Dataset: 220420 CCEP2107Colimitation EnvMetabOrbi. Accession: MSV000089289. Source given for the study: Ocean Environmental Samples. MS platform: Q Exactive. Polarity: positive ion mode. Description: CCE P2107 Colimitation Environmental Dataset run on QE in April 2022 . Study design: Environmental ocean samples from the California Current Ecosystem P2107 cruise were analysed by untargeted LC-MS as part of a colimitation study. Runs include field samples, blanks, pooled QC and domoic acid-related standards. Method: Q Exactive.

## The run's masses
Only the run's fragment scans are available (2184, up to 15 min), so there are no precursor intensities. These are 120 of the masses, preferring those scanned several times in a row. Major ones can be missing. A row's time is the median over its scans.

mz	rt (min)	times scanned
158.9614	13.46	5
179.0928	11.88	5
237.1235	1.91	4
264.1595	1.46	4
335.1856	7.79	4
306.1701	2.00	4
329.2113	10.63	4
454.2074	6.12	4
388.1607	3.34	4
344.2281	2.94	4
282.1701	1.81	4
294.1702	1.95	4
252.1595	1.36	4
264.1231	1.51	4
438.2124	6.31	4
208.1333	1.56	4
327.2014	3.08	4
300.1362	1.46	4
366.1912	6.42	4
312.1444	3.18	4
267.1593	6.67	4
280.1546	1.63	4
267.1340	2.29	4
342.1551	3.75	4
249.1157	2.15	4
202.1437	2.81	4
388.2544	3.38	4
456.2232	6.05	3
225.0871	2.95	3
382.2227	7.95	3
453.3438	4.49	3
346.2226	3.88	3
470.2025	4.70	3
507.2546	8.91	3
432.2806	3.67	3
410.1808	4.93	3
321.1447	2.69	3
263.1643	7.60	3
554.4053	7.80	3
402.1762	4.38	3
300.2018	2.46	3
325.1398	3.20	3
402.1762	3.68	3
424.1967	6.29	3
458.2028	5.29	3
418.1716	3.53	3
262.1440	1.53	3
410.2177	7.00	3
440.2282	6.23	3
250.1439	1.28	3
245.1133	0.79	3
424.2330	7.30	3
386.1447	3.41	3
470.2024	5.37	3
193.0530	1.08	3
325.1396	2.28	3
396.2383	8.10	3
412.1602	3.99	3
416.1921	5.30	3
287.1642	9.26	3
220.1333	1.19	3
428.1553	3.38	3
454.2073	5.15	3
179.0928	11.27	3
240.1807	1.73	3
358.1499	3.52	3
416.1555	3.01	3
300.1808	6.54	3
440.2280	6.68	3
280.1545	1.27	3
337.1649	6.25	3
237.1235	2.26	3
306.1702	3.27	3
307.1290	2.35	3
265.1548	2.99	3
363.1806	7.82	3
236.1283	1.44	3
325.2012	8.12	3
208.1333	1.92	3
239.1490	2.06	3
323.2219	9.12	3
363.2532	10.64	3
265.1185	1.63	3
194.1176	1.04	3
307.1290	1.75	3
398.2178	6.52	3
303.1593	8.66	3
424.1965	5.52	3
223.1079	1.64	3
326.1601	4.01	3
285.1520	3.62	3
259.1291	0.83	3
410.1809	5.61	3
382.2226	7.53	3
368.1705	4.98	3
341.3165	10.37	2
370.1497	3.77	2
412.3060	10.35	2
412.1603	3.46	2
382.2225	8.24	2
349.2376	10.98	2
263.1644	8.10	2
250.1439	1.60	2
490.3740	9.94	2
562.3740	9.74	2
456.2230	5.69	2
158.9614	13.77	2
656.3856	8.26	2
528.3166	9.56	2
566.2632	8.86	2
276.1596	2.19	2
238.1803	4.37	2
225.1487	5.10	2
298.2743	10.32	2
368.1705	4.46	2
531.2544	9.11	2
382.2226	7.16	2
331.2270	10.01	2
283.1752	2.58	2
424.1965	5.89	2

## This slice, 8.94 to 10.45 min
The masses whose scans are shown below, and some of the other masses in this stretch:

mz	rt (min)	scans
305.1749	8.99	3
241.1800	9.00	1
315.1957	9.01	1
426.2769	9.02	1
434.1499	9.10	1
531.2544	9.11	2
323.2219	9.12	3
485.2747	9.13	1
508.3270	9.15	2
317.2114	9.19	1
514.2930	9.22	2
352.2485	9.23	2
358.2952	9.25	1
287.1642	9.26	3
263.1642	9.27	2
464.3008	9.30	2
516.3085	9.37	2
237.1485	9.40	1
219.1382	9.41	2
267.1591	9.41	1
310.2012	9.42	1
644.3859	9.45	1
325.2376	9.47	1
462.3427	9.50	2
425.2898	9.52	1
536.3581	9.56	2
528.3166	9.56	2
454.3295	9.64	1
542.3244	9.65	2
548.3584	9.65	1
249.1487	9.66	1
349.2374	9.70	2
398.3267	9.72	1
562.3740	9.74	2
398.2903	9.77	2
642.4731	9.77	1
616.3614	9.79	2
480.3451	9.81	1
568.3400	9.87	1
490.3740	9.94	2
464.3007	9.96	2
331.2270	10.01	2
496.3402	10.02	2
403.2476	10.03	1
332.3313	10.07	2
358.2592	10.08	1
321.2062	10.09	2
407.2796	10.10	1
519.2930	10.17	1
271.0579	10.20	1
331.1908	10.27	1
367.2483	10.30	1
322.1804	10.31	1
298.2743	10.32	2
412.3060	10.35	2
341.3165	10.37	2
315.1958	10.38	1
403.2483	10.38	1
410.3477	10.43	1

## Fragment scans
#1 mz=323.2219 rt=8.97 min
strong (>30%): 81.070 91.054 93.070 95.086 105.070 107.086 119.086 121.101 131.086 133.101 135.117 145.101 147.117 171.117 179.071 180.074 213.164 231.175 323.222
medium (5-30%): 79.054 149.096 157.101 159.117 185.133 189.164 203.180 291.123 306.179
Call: Composition C19H31O4+; not identified further. (p = 1.00).
Annotated peaks:
- 79.054 C6H7+
- 81.070 C6H9+
- 91.054 C7H7+
- 93.070 C7H9+
- 95.086 C7H11+
- 105.070 C8H9+
- 107.086 C8H11+
- 119.086 C9H11+
- 131.086 C10H11+ (C9H20O4 lost)
- 135.117 C10H15+ (C9H16O4 lost)
- 147.117 C11H15+ (C8H16O4 lost)
- 149.096 C10H13O+ (C9H18O3 lost)
- 157.101 C12H13+
- 159.117 C12H15+ (C7H16O4 lost)
- 171.117 C13H15+
- 179.071 C10H11O3+ (C9H20O lost)
- 189.164 C14H21+ (C5H10O4 lost)
- 203.180 C15H23+ (C4H8O4 lost)
- 213.164 C16H21+
- 231.175 C16H23O+ (C3H8O3 lost)
- 323.222 precursor

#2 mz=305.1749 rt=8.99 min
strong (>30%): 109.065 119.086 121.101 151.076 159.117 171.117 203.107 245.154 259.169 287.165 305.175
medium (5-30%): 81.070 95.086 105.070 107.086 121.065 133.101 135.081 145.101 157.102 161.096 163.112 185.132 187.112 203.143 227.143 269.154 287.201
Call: Composition C18H25O4+; not identified further. (p = 1.00).
Annotated peaks:
- 81.070 C6H9+
- 95.086 C7H11+
- 105.070 C8H9+
- 107.086 C8H11+ (C10H14O4 lost)
- 109.065 C7H9O+ (C11H16O3 lost)
- 119.086 C9H11+ (C9H14O4 lost)
- 121.065 C8H9O+ (C10H16O3 lost)
- 135.081 C9H11O+ (C9H14O3 lost)
- 151.076 C9H11O2+ (C9H14O2 lost)
- 157.102 C12H13+ (C6H12O4 lost)
- 159.117 C12H15+ (C6H10O4 lost)
- 161.096 C11H13O+ (C7H12O3 lost)
- 163.112 C11H15O+ (C7H10O3 lost)
- 171.117 C13H15+ (C5H10O4 lost)
- 185.132 C14H17+ (C4H8O4 lost)
- 187.112 C13H15O+ (C5H10O3 lost)
- 203.107 C13H15O2+ (C5H10O2 lost)
- 203.143 C14H19O+ (C4H6O3 lost)
- 227.143 C16H19O+ (C2H6O3 lost)
- 245.154 C16H21O2+ (C2H4O2 lost)
- 259.169 C17H23O2+ (CH2O2 lost)
- 269.154 C18H21O2+ (2 H2O lost)
- 287.165 C18H23O3+ (H2O lost)
- 305.175 precursor

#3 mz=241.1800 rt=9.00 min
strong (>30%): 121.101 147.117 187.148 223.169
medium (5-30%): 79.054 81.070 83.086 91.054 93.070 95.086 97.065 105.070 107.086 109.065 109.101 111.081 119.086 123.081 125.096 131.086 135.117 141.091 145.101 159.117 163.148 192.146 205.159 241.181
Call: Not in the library, but it fragments like FA 18:2;O offset by -56.0626 = -C4H8. 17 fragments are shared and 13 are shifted. Ion C14H25O3+, neutral C14H24O3. Most simply C4H8 fewer (shorter chain), position undetermined. The scaffold is a hypothesis.
Annotated peaks:
- 79.054 C6H7+ (C8H18O3 lost)
- 81.070 C6H9+ (C8H16O3 lost)
- 83.086 C6H11+ (C8H14O3 lost)
- 91.054 C7H7+
- 93.070 C7H9+ (C7H16O3 lost)
- 95.086 C7H11+ (C7H14O3 lost)
- 97.065 C6H9O+ (C8H16O2 lost)
- 105.070 C8H9+
- 107.086 C8H11+ (C6H14O3 lost)
- 109.065 C7H9O+ (C7H16O2 lost)
- 109.101 C8H13+ (C6H12O3 lost)
- 111.081 C7H11O+ (C7H14O2 lost)
- 119.086 C9H11+
- 123.081 C8H11O+ (C6H14O2 lost)
- 125.096 C8H13O+ (C6H12O2 lost)
- 131.086 C10H11+
- 135.117 C10H15+ (C4H10O3 lost)
- 141.091 C8H13O2+ (C6H12O lost)
- 147.117 C11H15+
- 159.117 C12H15+
- 163.148 C12H19+ (C2H6O3 lost)
- 187.148 C14H19+ (3 H2O lost)
- 205.159 C14H21O+ (2 H2O lost)
- 223.169 C14H23O2+ (H2O lost)
- 241.181 precursor

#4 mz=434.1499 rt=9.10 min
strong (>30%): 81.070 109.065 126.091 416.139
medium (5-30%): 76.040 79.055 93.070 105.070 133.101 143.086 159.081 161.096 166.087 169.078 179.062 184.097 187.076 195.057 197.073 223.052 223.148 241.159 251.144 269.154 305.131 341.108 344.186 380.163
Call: Likely formula C20H29Cl2NO5 ([M+H]+, ion C20H30Cl2NO5+). (p = 0.90).
Annotated peaks:
- 76.040 C2H6NO2+
- 79.055 C6H7+
- 81.070 C6H9+
- 93.070 C7H9+
- 105.070 C8H9+
- 109.065 C7H9O+
- 126.091 C7H12NO+
- 143.086 C11H11+
- 159.081 C11H11O+
- 161.096 C11H13O+
- 166.087 C9H12NO2+
- 169.078 C10H14Cl+
- 179.062 C11H12Cl+
- 184.097 C9H14NO3+
- 187.076 C12H11O2+
- 195.057 C11H12ClO+
- 197.073 C11H14ClO+
- 223.052 C12H12ClO2+
- 223.148 C17H19+
- 241.159 C17H21O+
- 251.144 C18H19O+
- 269.154 C18H21O2+
- 305.131 C18H22ClO2+
- 341.108 C18H23Cl2O2+ (C2H7NO3 lost)
- 380.163 C20H27ClNO4+
- 416.139 C20H28Cl2NO4+ (H2O lost)

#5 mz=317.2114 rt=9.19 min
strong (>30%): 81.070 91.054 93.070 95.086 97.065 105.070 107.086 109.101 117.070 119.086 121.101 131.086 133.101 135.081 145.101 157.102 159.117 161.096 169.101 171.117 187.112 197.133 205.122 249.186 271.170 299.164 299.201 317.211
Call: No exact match. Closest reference: Damsin, C=C1C(=O)OC2C1CCC(C)C1CCC(=O)C12C ([M+H]+ 249.1485), shifted by +68.0626 (+C5H8). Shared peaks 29, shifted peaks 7. That gives C20H28O3 ([M+H]+). The scaffold is a hypothesis.
Annotated peaks:
- 81.070 C6H9+
- 91.054 C7H7+
- 93.070 C7H9+
- 95.086 C7H11+
- 97.065 C6H9O+
- 105.070 C8H9+
- 107.086 C8H11+
- 117.070 C9H9+
- 119.086 C9H11+ (C11H18O3 lost)
- 131.086 C10H11+ (C10H18O3 lost)
- 135.081 C9H11O+ (C11H18O2 lost)
- 157.102 C12H13+ (C8H16O3 lost)
- 159.117 C12H15+ (C8H14O3 lost)
- 161.096 C11H13O+ (C9H16O2 lost)
- 169.101 C13H13+ (C7H16O3 lost)
- 171.117 C13H15+ (C7H14O3 lost)
- 187.112 C13H15O+ (C7H14O2 lost)
- 197.133 C15H17+ (C5H12O3 lost)
- 299.201 C20H27O2+ (H2O lost)
- 317.211 precursor

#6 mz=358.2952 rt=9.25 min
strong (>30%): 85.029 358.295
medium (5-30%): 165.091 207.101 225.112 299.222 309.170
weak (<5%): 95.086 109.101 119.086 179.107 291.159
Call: Lipid: CAR 13:0 (C20H39NO4, [M+H]+).
Annotated peaks:
- 85.029 C4H5O2+
- 165.091 C10H13O2+
- 179.107 C11H15O2+
- 299.222 C17H31O4+ (C3H9N lost)
- 358.295 precursor

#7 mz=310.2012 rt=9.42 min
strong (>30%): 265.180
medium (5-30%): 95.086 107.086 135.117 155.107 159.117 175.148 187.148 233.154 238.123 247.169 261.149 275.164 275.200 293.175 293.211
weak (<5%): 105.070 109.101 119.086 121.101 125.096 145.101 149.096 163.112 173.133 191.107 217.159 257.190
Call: Composition C17H28NO4+; not identified further. (p = 0.99).
Annotated peaks:
- 95.086 C7H11+
- 107.086 C8H11+
- 109.101 C8H13+
- 119.086 C9H11+ (C8H17NO4 lost)
- 125.096 C8H13O+ (C9H15NO3 lost)
- 135.117 C10H15+ (C7H13NO4 lost)
- 155.107 C9H15O2+ (C8H13NO2 lost)
- 159.117 C12H15+ (C5H13NO4 lost)
- 175.148 C13H19+ (C4H9NO4 lost)
- 187.148 C14H19+ (C3H9NO4 lost)
- 191.107 C12H15O2+ (C5H13NO2 lost)
- 233.154 C15H21O2+ (C2H7NO2 lost)
- 247.169 C16H23O2+ (CH5NO2 lost)
- 261.149 C16H21O3+
- 265.180 C16H25O3+ (CH3NO lost)
- 275.164 C17H23O3+ (H2O + NH3 lost)
- 293.175 C17H25O4+ (NH3 lost)

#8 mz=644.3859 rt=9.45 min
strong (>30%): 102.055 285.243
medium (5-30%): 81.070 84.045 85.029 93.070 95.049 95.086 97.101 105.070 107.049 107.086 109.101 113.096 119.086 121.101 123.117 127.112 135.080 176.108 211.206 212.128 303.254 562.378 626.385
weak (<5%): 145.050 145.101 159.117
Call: Composition C29H58NO14+; not identified further. (p = 0.99).
Annotated peaks:
- 81.070 C6H9+
- 85.029 C4H5O2+
- 93.070 C7H9+
- 95.049 C6H7O+
- 95.086 C7H11+
- 97.101 C7H13+
- 105.070 C8H9+
- 107.049 C7H7O+
- 107.086 C8H11+
- 109.101 C8H13+
- 113.096 C7H13O+
- 119.086 C9H11+
- 123.117 C9H15+
- 127.112 C8H15O+
- 135.080 C9H11O+
- 145.050 C6H9O4+
- 159.117 C12H15+
- 176.108 C11H14NO+
- 211.206 C14H27O+
- 212.128 C11H18NO3+
- 285.243 C17H33O3+
- 303.254 C17H35O4+

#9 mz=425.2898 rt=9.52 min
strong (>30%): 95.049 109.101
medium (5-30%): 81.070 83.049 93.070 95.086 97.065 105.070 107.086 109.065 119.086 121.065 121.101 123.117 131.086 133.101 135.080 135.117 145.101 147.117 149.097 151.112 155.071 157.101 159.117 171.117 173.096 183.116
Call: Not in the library, but it fragments like Radiclonic acid (CCC(C)CC(C)CC(CO)CC(C)C=C(C)C=C(CC(C)C(=O)O)C(=O)O) offset by +27.9949 = +CO. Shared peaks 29, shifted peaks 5. Ion C24H41O6+, neutral C24H40O6. The link is tentative.
Annotated peaks:
- 81.070 C6H9+
- 83.049 C5H7O+
- 93.070 C7H9+
- 95.049 C6H7O+
- 95.086 C7H11+
- 97.065 C6H9O+
- 105.070 C8H9+
- 107.086 C8H11+
- 109.065 C7H9O+
- 109.101 C8H13+
- 119.086 C9H11+
- 121.065 C8H9O+
- 123.117 C9H15+
- 131.086 C10H11+
- 135.080 C9H11O+
- 135.117 C10H15+
- 147.117 C11H15+
- 149.097 C10H13O+
- 151.112 C10H15O+
- 157.101 C12H13+
- 159.117 C12H15+
- 171.117 C13H15+
- 173.096 C12H13O+

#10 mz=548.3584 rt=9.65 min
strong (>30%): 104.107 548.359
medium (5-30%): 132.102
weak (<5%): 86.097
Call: Best ion formula, uncertain: C31H50NO7+. Another ion of the same compound would help confirm this. (p = 0.78).
Annotated peaks:
- 104.107 C5H14NO+
- 132.102 C6H14NO2+
- 548.359 precursor

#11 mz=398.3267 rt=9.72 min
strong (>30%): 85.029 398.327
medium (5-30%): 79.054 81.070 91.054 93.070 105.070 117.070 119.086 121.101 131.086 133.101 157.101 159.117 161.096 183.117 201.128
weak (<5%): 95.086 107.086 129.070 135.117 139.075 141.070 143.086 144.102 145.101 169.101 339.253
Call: Lipid: CAR 16:1 (C23H43NO4, [M+H]+).
Annotated peaks:
- 79.054 C6H7+
- 81.070 C6H9+
- 85.029 C4H5O2+
- 91.054 C7H7+
- 93.070 C7H9+
- 95.086 C7H11+
- 105.070 C8H9+
- 107.086 C8H11+
- 117.070 C9H9+
- 119.086 C9H11+
- 131.086 C10H11+
- 143.086 C11H11+
- 157.101 C12H13+
- 159.117 C12H15+
- 161.096 C11H13O+
- 183.117 C14H15+
- 201.128 C14H17O+
- 339.253 C20H35O4+ (C3H9N lost)
- 398.327 precursor

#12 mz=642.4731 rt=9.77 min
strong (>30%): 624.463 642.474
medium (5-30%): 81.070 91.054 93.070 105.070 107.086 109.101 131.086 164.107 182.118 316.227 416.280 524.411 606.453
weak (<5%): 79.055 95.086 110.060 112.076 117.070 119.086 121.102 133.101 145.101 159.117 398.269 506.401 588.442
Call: Composition C39H64NO6+; not identified further. (p = 0.97).
Annotated peaks:
- 79.055 C6H7+
- 81.070 C6H9+
- 91.054 C7H7+
- 93.070 C7H9+
- 95.086 C7H11+
- 105.070 C8H9+
- 107.086 C8H11+
- 109.101 C8H13+
- 110.060 C6H8NO+
- 112.076 C6H10NO+
- 117.070 C9H9+
- 119.086 C9H11+
- 131.086 C10H11+
- 159.117 C12H15+
- 164.107 C10H14NO+
- 182.118 C10H16NO2+
- 316.227 C20H30NO2+
- 398.269 C25H36NO3+
- 416.280 C25H38NO4+
- 506.401 C34H52NO2+ (C5H12O4 lost)
- 524.411 C34H54NO3+ (C5H10O3 lost)
- 588.442 C39H58NO3+ (3 H2O lost)
- 606.453 C39H60NO4+ (2 H2O lost)
- 624.463 C39H62NO5+ (H2O lost)
- 642.474 precursor

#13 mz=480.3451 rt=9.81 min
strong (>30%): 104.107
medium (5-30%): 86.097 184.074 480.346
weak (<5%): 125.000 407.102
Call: Composition C24H51NO6P+; not identified further. (p = 1.00).
Annotated peaks:
- 86.097 C5H12N+
- 104.107 C5H14NO+
- 125.000 C2H6O4P+
- 184.074 C5H15NO4P+
- 480.346 precursor

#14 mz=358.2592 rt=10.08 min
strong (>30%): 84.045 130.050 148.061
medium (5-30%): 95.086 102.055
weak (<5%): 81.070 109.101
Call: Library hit: CCCCCCCCCCCCCC(=O)NC(CCC(=O)O)C(=O)O; C19H35NO5; [M+H]+. The spectrum does not place double bonds or branches.
Annotated peaks:
- 81.070 C6H9+
- 84.045 C4H6NO+
- 95.086 C7H11+
- 102.055 C4H8NO2+
- 109.101 C8H13+
- 130.050 C5H8NO3+
- 148.061 C5H10NO4+

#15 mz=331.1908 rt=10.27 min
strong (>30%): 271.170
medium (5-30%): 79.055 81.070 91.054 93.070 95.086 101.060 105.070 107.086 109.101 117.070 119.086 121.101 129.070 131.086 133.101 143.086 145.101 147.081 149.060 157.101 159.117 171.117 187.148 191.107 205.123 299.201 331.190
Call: Composition C20H27O4+; not identified further. (p = 0.99).
Annotated peaks:
- 79.055 C6H7+
- 81.070 C6H9+
- 91.054 C7H7+
- 93.070 C7H9+
- 95.086 C7H11+
- 101.060 C5H9O2+
- 105.070 C8H9+
- 107.086 C8H11+
- 109.101 C8H13+
- 117.070 C9H9+
- 119.086 C9H11+
- 129.070 C10H9+
- 131.086 C10H11+
- 143.086 C11H11+ (C9H16O4 lost)
- 147.081 C10H11O+ (C10H16O3 lost)
- 149.060 C9H9O2+ (C11H18O2 lost)
- 157.101 C12H13+ (C8H14O4 lost)
- 159.117 C12H15+ (C8H12O4 lost)
- 171.117 C13H15+ (C7H12O4 lost)
- 187.148 C14H19+ (C6H8O4 lost)
- 191.107 C12H15O2+ (C8H12O2 lost)
- 205.123 C13H17O2+ (C7H10O2 lost)
- 271.170 C18H23O2+ (C2H4O2 lost)
- 331.190 precursor

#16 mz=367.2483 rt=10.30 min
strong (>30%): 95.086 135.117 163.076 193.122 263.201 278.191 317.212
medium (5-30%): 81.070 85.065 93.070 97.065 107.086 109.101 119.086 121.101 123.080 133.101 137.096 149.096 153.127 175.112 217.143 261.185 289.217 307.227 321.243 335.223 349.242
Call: Composition C21H35O5+; not identified further. (p = 0.98).
Annotated peaks:
- 81.070 C6H9+
- 85.065 C5H9O+
- 93.070 C7H9+
- 95.086 C7H11+
- 97.065 C6H9O+
- 107.086 C8H11+
- 109.101 C8H13+
- 119.086 C9H11+
- 123.080 C8H11O+
- 135.117 C10H15+
- 137.096 C9H13O+
- 149.096 C10H13O+
- 153.127 C10H17O+
- 163.076 C10H11O2+
- 175.112 C12H15O+ (C9H20O4 lost)
- 193.122 C12H17O2+ (C9H18O3 lost)
- 217.143 C11H21O4+ (C10H14O lost)
- 261.185 C17H25O2+ (C4H10O3 lost)
- 263.201 C17H27O2+ (C4H8O3 lost)
- 289.217 C19H29O2+ (C2H6O3 lost)
- 307.227 C19H31O3+ (C2H4O2 lost)
- 317.212 C20H29O3+
- 321.243 C20H33O3+ (CH2O2 lost)

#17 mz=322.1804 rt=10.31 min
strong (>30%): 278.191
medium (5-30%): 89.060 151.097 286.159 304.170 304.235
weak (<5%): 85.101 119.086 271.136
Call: Likely formula C21H23NO2 ([M+H]+, ion C21H24NO2+). (p = 0.95).
Annotated peaks:
- 278.191 C20H24N+ (CO2 lost)
- 286.159 C21H20N+ (2 H2O lost)
- 304.170 C21H22NO+ (H2O lost)

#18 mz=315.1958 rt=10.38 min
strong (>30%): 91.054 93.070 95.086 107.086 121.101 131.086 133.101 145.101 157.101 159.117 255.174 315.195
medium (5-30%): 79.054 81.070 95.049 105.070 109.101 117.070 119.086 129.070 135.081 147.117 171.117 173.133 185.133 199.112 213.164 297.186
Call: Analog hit: FA 20:5;O | [M+H-H2O]+ | delta +13.9793 | +O -H2. 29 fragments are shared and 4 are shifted. Ion formula C20H27O3+. Treat the relationship as a lead only.
Annotated peaks:
- 79.054 C6H7+
- 81.070 C6H9+
- 91.054 C7H7+
- 93.070 C7H9+
- 95.049 C6H7O+
- 95.086 C7H11+
- 105.070 C8H9+
- 107.086 C8H11+
- 109.101 C8H13+
- 117.070 C9H9+ (C11H18O3 lost)
- 119.086 C9H11+ (C11H16O3 lost)
- 129.070 C10H9+ (C10H18O3 lost)
- 131.086 C10H11+ (C10H16O3 lost)
- 135.081 C9H11O+ (C11H16O2 lost)
- 147.117 C11H15+ (C9H12O3 lost)
- 157.101 C12H13+ (C8H14O3 lost)
- 159.117 C12H15+ (C8H12O3 lost)
- 171.117 C13H15+ (C7H12O3 lost)
- 173.133 C13H17+ (C7H10O3 lost)
- 185.133 C14H17+ (C6H10O3 lost)
- 199.112 C14H15O+ (C6H12O2 lost)
- 255.174 C18H23O+ (C2H4O2 lost)
- 297.186 C20H25O2+ (H2O lost)
- 315.195 precursor

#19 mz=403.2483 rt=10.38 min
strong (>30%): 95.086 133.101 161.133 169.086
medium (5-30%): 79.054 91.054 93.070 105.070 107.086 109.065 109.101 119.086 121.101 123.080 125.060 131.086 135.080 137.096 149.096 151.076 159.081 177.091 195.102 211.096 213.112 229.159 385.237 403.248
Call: Composition C24H35O5+; not identified further. (p = 1.00).
Annotated peaks:
- 79.054 C6H7+
- 91.054 C7H7+
- 93.070 C7H9+
- 95.086 C7H11+
- 105.070 C8H9+
- 107.086 C8H11+
- 109.065 C7H9O+
- 109.101 C8H13+
- 119.086 C9H11+
- 123.080 C8H11O+
- 125.060 C7H9O2+
- 131.086 C10H11+
- 135.080 C9H11O+
- 137.096 C9H13O+
- 149.096 C10H13O+
- 151.076 C9H11O2+
- 159.081 C11H11O+
- 161.133 C12H17+
- 169.086 C9H13O3+
- 177.091 C11H13O2+
- 195.102 C11H15O3+
- 211.096 C11H15O4+ (C13H20O lost)
- 213.112 C11H17O4+ (C13H18O lost)
- 229.159 C16H21O+ (C8H14O4 lost)
- 385.237 C24H33O4+ (H2O lost)
- 403.248 precursor

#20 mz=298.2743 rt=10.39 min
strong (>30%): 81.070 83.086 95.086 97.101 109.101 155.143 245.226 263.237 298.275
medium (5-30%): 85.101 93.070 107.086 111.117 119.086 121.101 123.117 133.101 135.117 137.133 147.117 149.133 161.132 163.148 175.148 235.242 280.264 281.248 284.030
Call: Composition C18H36NO2+; not identified further. (p = 1.00).
Annotated peaks:
- 81.070 C6H9+
- 83.086 C6H11+
- 85.101 C6H13+
- 93.070 C7H9+
- 95.086 C7H11+
- 97.101 C7H13+
- 107.086 C8H11+
- 109.101 C8H13+ (C10H23NO2 lost)
- 111.117 C8H15+ (C10H21NO2 lost)
- 119.086 C9H11+
- 123.117 C9H15+ (C9H21NO2 lost)
- 135.117 C10H15+
- 137.133 C10H17+ (C8H19NO2 lost)
- 147.117 C11H15+
- 149.133 C11H17+
- 155.143 C10H19O+ (C8H17NO lost)
- 161.132 C12H17+
- 163.148 C12H19+
- 235.242 C17H31+ (CH5NO2 lost)
- 245.226 C18H29+ (2 H2O + NH3 lost)
- 263.237 C18H31O+ (H2O + NH3 lost)
- 280.264 C18H34NO+ (H2O lost)
- 281.248 C18H33O2+ (NH3 lost)
- 298.275 precursor

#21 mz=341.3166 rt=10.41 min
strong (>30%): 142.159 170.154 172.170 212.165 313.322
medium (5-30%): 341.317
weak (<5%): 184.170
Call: Likely formula C20H40N2O2 ([M+H]+, ion C20H41N2O2+). (p = 0.99).
Annotated peaks:
- 142.159 C9H20N+ (C11H21NO2 lost)
- 170.154 C10H20NO+ (C10H21NO lost)
- 172.170 C10H22NO+ (C10H19NO lost)
- 184.170 C11H22NO+ (C9H19NO lost)
- 212.165 C12H22NO2+ (C8H19N lost)
- 313.322 C19H41N2O+ (CO lost)
- 341.317 precursor

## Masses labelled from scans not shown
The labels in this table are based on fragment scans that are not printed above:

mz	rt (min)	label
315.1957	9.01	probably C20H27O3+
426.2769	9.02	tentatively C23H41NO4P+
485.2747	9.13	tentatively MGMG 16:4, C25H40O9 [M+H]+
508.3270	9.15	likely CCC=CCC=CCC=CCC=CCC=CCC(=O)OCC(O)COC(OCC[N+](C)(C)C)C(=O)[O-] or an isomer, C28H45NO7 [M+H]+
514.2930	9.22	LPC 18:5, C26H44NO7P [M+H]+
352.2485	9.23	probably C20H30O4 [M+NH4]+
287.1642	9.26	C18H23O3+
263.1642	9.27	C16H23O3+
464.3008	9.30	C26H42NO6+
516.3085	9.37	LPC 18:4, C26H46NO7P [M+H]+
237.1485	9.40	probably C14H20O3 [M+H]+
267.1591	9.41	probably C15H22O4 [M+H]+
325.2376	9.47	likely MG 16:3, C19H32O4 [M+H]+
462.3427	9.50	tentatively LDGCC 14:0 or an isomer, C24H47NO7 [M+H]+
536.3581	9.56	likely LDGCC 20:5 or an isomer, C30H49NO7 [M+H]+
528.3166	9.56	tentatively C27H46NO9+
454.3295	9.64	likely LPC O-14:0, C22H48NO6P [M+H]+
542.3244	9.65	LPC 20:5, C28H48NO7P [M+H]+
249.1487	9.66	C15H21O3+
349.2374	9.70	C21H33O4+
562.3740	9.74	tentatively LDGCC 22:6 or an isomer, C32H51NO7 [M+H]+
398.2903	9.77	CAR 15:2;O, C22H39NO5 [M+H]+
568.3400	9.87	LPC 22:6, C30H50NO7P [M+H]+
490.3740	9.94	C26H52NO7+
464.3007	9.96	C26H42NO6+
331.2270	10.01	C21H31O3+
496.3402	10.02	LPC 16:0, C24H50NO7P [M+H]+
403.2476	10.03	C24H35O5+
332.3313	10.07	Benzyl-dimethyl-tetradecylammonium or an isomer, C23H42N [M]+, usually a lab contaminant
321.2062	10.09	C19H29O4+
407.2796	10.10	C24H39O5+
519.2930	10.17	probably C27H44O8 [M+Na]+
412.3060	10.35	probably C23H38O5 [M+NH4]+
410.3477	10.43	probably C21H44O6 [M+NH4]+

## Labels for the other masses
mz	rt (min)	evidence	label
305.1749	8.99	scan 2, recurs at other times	C18H25O4+ (perhaps background, or a peak's tail)
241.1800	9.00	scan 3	C14H25O3+
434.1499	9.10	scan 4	probably C20H29Cl2NO5 [M+H]+
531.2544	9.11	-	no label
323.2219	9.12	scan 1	C19H31O4+
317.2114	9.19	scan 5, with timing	probably [M+H-H2O]+ of the molecule that gives 352.2485 (C20H30O4)
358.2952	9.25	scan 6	CAR 13:0, C20H39NO4 [M+H]+
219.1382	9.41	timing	probably [M+H-H2O]+ of the molecule that gives 237.1485 (C14H20O3)
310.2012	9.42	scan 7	C17H28NO4+
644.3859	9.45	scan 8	C29H58NO14+
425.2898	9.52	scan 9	C24H41O6+
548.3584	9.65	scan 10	tentatively C31H50NO7+
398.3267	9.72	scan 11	CAR 16:1, C23H43NO4 [M+H]+
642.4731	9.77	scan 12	C39H64NO6+
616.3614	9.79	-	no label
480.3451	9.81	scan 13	C24H51NO6P+
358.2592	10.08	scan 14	putatively CCCCCCCCCCCCCC(=O)NC(CCC(=O)O)C(=O)O or an isomer, C19H35NO5 [M+H]+
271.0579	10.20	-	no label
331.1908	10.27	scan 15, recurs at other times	C20H27O4+ (perhaps background, or a peak's tail)
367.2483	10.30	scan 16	C21H35O5+
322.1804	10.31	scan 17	probably C21H23NO2 [M+H]+
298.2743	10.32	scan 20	C18H36NO2+
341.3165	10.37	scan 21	probably C20H40N2O2 [M+H]+
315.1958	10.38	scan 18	C20H27O3+
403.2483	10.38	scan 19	C24H35O5+

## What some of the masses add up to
- At 9.23 min, 2 masses probably come from one molecule, C20H30O4: 352.2485 [M+NH4]+ and 317.2114 [M+H-H2O]+.
- At 9.40 min, 2 masses probably come from one molecule, C14H20O3: 237.1485 [M+H]+ and 219.1382 [M+H-H2O]+.